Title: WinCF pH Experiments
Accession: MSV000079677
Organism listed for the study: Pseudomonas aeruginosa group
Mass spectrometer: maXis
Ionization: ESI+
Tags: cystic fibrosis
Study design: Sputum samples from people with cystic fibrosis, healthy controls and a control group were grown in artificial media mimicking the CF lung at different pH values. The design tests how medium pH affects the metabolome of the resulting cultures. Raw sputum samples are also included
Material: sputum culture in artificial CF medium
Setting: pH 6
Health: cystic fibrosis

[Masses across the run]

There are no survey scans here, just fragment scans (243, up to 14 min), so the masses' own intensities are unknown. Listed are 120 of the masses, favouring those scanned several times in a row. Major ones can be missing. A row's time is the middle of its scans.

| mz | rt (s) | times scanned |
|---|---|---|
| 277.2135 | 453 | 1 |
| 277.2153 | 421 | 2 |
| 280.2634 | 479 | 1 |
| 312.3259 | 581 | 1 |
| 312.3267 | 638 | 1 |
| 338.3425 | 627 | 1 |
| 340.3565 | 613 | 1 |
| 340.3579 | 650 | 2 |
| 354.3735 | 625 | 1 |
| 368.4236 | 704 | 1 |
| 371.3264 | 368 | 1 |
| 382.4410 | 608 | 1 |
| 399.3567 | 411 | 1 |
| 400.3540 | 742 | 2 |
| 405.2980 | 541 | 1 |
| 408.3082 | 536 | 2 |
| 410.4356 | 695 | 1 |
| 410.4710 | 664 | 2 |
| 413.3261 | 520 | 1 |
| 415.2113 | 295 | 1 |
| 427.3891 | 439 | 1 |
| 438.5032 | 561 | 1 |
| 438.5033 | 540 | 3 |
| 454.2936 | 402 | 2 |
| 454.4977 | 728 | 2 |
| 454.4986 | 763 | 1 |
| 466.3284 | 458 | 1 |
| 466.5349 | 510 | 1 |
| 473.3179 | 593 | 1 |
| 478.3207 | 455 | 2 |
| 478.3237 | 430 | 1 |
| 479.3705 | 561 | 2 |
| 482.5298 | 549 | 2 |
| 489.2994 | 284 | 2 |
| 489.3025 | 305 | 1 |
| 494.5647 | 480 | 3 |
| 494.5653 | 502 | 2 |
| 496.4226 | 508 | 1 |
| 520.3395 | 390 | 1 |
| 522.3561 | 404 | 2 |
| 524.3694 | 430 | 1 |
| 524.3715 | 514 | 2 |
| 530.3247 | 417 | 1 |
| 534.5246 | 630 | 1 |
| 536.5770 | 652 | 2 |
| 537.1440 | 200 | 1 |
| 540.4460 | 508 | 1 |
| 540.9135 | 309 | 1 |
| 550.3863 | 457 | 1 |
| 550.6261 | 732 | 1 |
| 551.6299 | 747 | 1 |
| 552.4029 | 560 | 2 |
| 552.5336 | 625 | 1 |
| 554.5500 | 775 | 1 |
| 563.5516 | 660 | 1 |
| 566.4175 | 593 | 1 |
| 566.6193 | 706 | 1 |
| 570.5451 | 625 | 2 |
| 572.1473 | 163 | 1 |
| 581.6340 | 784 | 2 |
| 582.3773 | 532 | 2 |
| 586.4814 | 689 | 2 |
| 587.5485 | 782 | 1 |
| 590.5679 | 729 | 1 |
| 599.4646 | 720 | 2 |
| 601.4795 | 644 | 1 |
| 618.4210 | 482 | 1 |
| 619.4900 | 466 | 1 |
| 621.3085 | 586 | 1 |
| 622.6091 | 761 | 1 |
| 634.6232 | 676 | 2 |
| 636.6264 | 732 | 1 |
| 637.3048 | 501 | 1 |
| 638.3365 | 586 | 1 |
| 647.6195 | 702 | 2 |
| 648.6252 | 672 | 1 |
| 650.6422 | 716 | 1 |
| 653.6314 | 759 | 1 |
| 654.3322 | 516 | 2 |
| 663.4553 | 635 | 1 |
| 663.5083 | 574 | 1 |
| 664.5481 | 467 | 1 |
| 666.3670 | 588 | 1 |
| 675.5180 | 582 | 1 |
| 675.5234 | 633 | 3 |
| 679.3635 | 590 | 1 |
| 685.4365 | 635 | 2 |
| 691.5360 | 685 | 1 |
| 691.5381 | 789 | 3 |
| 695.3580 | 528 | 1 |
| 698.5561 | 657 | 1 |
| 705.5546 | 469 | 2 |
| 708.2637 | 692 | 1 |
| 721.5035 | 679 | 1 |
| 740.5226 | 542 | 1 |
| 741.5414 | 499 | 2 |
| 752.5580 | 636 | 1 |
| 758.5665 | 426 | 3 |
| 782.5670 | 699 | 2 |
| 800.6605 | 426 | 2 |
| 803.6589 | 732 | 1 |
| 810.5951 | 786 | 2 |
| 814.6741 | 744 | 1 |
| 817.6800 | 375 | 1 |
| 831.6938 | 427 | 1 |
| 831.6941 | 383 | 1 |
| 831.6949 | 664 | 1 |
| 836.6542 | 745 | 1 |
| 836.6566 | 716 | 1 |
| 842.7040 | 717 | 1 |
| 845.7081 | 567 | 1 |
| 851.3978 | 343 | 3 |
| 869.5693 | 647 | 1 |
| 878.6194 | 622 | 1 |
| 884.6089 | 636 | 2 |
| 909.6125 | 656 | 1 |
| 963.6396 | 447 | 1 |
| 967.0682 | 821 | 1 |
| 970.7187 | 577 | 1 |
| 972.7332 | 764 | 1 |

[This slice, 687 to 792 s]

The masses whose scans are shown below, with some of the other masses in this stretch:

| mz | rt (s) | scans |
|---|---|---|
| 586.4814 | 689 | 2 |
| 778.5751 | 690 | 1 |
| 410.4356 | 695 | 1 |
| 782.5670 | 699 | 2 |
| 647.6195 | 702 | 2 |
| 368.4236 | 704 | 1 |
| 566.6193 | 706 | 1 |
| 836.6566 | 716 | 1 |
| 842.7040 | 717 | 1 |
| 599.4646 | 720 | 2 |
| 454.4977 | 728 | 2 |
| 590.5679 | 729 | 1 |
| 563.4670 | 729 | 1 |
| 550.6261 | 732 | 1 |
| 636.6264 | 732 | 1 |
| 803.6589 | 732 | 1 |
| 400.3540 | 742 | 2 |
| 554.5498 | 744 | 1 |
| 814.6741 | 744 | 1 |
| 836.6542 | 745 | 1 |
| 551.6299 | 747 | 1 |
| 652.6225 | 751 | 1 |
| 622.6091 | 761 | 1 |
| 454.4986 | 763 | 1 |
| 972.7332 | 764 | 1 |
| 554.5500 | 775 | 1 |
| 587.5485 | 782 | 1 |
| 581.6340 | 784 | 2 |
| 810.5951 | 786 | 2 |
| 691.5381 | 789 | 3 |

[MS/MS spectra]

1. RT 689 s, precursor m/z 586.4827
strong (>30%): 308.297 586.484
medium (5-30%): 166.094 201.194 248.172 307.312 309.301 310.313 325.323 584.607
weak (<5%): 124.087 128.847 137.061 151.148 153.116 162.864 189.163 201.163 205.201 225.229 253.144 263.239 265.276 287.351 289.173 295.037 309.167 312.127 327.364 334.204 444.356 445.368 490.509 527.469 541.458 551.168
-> Low-mass fragments fit 151.148 C11H19+, 137.061 C8H9O2+.

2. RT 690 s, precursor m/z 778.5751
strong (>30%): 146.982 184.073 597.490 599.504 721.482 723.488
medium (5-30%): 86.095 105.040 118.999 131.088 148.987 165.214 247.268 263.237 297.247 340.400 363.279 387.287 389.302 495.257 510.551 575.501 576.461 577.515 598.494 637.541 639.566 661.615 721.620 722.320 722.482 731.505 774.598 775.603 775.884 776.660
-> Best ion formula, uncertain: C45H81NO7P+.

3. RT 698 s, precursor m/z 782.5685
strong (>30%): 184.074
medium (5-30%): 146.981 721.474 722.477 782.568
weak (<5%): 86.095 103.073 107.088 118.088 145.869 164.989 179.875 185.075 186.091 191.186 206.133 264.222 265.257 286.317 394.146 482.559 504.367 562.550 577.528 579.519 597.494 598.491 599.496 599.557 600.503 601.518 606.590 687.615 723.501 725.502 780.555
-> Probably PC 36:4, C44H80NO8P, as [M+H]+. Confidence 0.90.

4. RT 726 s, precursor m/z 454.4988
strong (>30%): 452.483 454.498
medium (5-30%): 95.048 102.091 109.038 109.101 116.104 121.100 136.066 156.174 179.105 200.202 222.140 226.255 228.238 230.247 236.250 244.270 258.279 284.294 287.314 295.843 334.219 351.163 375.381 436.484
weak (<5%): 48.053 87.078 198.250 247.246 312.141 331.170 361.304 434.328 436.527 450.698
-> Best ion formula, uncertain: C30H64NO+.

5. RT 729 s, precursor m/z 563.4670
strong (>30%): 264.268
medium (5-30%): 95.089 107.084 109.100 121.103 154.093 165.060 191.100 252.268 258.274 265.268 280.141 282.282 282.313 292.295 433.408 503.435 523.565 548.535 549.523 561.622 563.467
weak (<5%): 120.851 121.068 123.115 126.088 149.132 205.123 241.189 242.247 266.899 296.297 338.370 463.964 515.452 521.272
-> Best ion formula, uncertain: C30H63N2O7+. A better scan would help confirm this. Confidence 0.71.
Ranked candidates for C30H59NO7 [M+NH4]+:
  CCCCCCCCCCCCCC=CC(O)C(CO)NC(=O)CCOCCOCCOCCOCCC: 0.24
  something else: 0.76
Peaks:
  m/z 563.467 C30H63N2O7+ (precursor)
  m/z 280.141 C11H22NO7+
  m/z 264.268 C18H34N+
  m/z 252.268 C17H34N+
  m/z 242.247 C15H32NO+
  m/z 241.189 C13H25N2O2+
  m/z 205.123 C13H17O2+
  m/z 149.132 C11H17+
  m/z 109.100 C8H13+

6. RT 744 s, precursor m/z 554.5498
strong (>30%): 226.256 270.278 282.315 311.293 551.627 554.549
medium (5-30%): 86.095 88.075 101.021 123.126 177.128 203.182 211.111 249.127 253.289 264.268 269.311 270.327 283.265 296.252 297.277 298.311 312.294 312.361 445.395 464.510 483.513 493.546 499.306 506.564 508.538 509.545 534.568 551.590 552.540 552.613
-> Best ion formula, uncertain: C35H72NO3+.

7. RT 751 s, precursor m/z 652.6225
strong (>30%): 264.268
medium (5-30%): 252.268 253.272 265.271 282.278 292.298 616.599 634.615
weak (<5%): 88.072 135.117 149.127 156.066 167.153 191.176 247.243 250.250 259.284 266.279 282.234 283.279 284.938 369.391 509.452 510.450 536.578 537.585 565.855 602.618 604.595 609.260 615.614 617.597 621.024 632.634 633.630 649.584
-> Ion C41H82NO4+, likely [M+H]+ of C41H81NO4; structure open. Confidence 0.92. Class: Sphingolipids.
Peaks:
  m/z 634.615 C41H80NO3+ loss of H2O
  m/z 616.599 C41H78NO2+ loss of 2 H2O
  m/z 536.578 C36H74NO+
  m/z 292.298 C20H38N+
  m/z 282.278 C18H36NO+
  m/z 264.268 C18H34N+
  m/z 252.268 C17H34N+
  m/z 247.243 C18H31+
  m/z 135.117 C10H15+

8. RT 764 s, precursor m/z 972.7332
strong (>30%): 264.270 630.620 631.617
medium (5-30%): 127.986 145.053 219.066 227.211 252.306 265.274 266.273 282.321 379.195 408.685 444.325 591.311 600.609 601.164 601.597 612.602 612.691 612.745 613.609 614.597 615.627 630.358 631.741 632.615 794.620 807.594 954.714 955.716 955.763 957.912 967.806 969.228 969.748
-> Probably Hex2Cer 42:2;O2, C54H101NO13, as [M+H]+. A better scan would help confirm this. Confidence 0.83.
Peaks:
  m/z 630.620 C42H80NO2+
  m/z 630.358 C32H54O12+•
  m/z 614.597 C42H78O2+•
  m/z 613.609 C39H81O4+
  m/z 600.609 C41H78NO+
  m/z 444.325 C31H42NO+
  m/z 379.195 C17H31O9+
  m/z 219.066 C15H9NO+•

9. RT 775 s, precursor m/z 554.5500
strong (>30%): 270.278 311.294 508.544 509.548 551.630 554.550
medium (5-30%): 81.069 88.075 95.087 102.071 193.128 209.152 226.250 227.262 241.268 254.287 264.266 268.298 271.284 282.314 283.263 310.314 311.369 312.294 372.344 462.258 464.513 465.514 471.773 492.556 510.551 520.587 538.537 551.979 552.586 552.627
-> Best ion formula, uncertain: C35H72NO3+.

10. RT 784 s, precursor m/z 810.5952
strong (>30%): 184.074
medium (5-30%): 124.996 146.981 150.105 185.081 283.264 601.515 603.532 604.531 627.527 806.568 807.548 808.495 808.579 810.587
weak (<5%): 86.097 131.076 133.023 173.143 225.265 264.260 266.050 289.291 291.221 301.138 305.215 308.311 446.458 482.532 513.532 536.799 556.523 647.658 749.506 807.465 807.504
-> Probably PC 38:4, C46H84NO8P, as [M+H]+. A better scan would help confirm this. Confidence 0.71.
Peaks:
  m/z 604.531 C38H70NO4+
  m/z 603.532 C39H71O4+
  m/z 601.515 C39H69O4+
  m/z 482.532 C32H68NO+
  m/z 283.264 C18H35O2+
  m/z 185.081 C9H13O4+
  m/z 86.097 C5H12N+

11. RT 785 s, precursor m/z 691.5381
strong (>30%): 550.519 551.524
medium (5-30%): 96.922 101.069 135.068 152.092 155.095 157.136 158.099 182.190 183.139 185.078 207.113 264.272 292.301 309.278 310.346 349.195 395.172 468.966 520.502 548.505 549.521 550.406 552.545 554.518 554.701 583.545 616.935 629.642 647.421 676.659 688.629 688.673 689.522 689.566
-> Best ion formula, uncertain: C37H76N2O7P+. A better scan would help confirm this. Confidence 0.81.
Peaks:
  m/z 550.519 C35H68NO3+
  m/z 549.521 C36H69O3+
  m/z 548.505 C35H66NO3+
  m/z 310.346 C21H44N+
  m/z 309.278 C20H37O2+
  m/z 292.301 C20H38N+
  m/z 207.113 C11H15N2O2+
  m/z 183.139 C11H19O2+
  m/z 182.190 C12H24N+
  m/z 152.092 C5H14NO4+

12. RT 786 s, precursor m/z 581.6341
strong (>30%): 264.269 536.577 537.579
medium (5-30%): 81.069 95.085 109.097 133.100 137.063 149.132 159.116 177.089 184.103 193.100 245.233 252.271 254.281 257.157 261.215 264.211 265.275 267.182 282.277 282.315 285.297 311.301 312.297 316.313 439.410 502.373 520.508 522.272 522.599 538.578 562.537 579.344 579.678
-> Neutral losses: C2H7N to 536.577. Low-mass fragments fit 149.132 C11H17+, 133.100 C10H13+, 95.085 C7H11+, 81.069 C6H9+.

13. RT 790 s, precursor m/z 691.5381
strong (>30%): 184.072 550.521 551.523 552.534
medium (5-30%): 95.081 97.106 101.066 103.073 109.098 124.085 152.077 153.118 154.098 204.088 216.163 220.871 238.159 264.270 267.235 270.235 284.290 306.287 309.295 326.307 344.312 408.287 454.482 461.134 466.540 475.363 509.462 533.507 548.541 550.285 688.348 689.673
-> Best ion formula, uncertain: C37H76N2O7P+. Confidence 0.62.
Peaks:
  m/z 552.534 C35H70NO3+
  m/z 550.521 C35H68NO3+
  m/z 548.541 C36H70NO2+
  m/z 408.287 C20H43NO5P+
  m/z 326.307 C20H40NO2+
  m/z 238.159 C17H20N+

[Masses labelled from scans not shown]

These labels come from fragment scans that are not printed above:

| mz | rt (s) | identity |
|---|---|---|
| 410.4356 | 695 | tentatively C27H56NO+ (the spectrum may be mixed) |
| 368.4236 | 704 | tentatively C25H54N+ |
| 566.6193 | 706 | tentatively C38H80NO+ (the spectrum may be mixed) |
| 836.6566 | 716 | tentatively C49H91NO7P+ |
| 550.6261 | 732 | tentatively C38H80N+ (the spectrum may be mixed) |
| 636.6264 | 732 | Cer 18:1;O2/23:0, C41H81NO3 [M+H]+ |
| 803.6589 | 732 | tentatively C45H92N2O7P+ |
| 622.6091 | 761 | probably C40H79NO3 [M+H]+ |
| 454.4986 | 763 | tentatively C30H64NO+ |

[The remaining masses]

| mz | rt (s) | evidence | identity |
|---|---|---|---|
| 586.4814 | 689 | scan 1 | no label |
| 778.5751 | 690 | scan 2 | tentatively C45H81NO7P+ |
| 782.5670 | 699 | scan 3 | likely PC 36:4, C44H80NO8P [M+H]+ |
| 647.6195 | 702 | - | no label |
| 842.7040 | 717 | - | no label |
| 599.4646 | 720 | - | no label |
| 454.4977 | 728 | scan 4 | tentatively C30H64NO+ |
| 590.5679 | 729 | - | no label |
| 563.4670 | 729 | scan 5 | tentatively C30H63N2O7+ |
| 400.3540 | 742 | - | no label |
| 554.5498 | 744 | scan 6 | tentatively C35H72NO3+ |
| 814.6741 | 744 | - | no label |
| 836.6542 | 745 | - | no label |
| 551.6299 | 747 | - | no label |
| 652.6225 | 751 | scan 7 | probably C41H81NO4 [M+H]+ |
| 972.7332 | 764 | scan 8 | likely Hex2Cer 42:2;O2, C54H101NO13 [M+H]+ |
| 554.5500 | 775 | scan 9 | tentatively C35H72NO3+ |
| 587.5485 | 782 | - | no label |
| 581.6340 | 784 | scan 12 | no label |
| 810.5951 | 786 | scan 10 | likely PC 38:4, C46H84NO8P [M+H]+ |
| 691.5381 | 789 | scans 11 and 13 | tentatively C37H76N2O7P+ |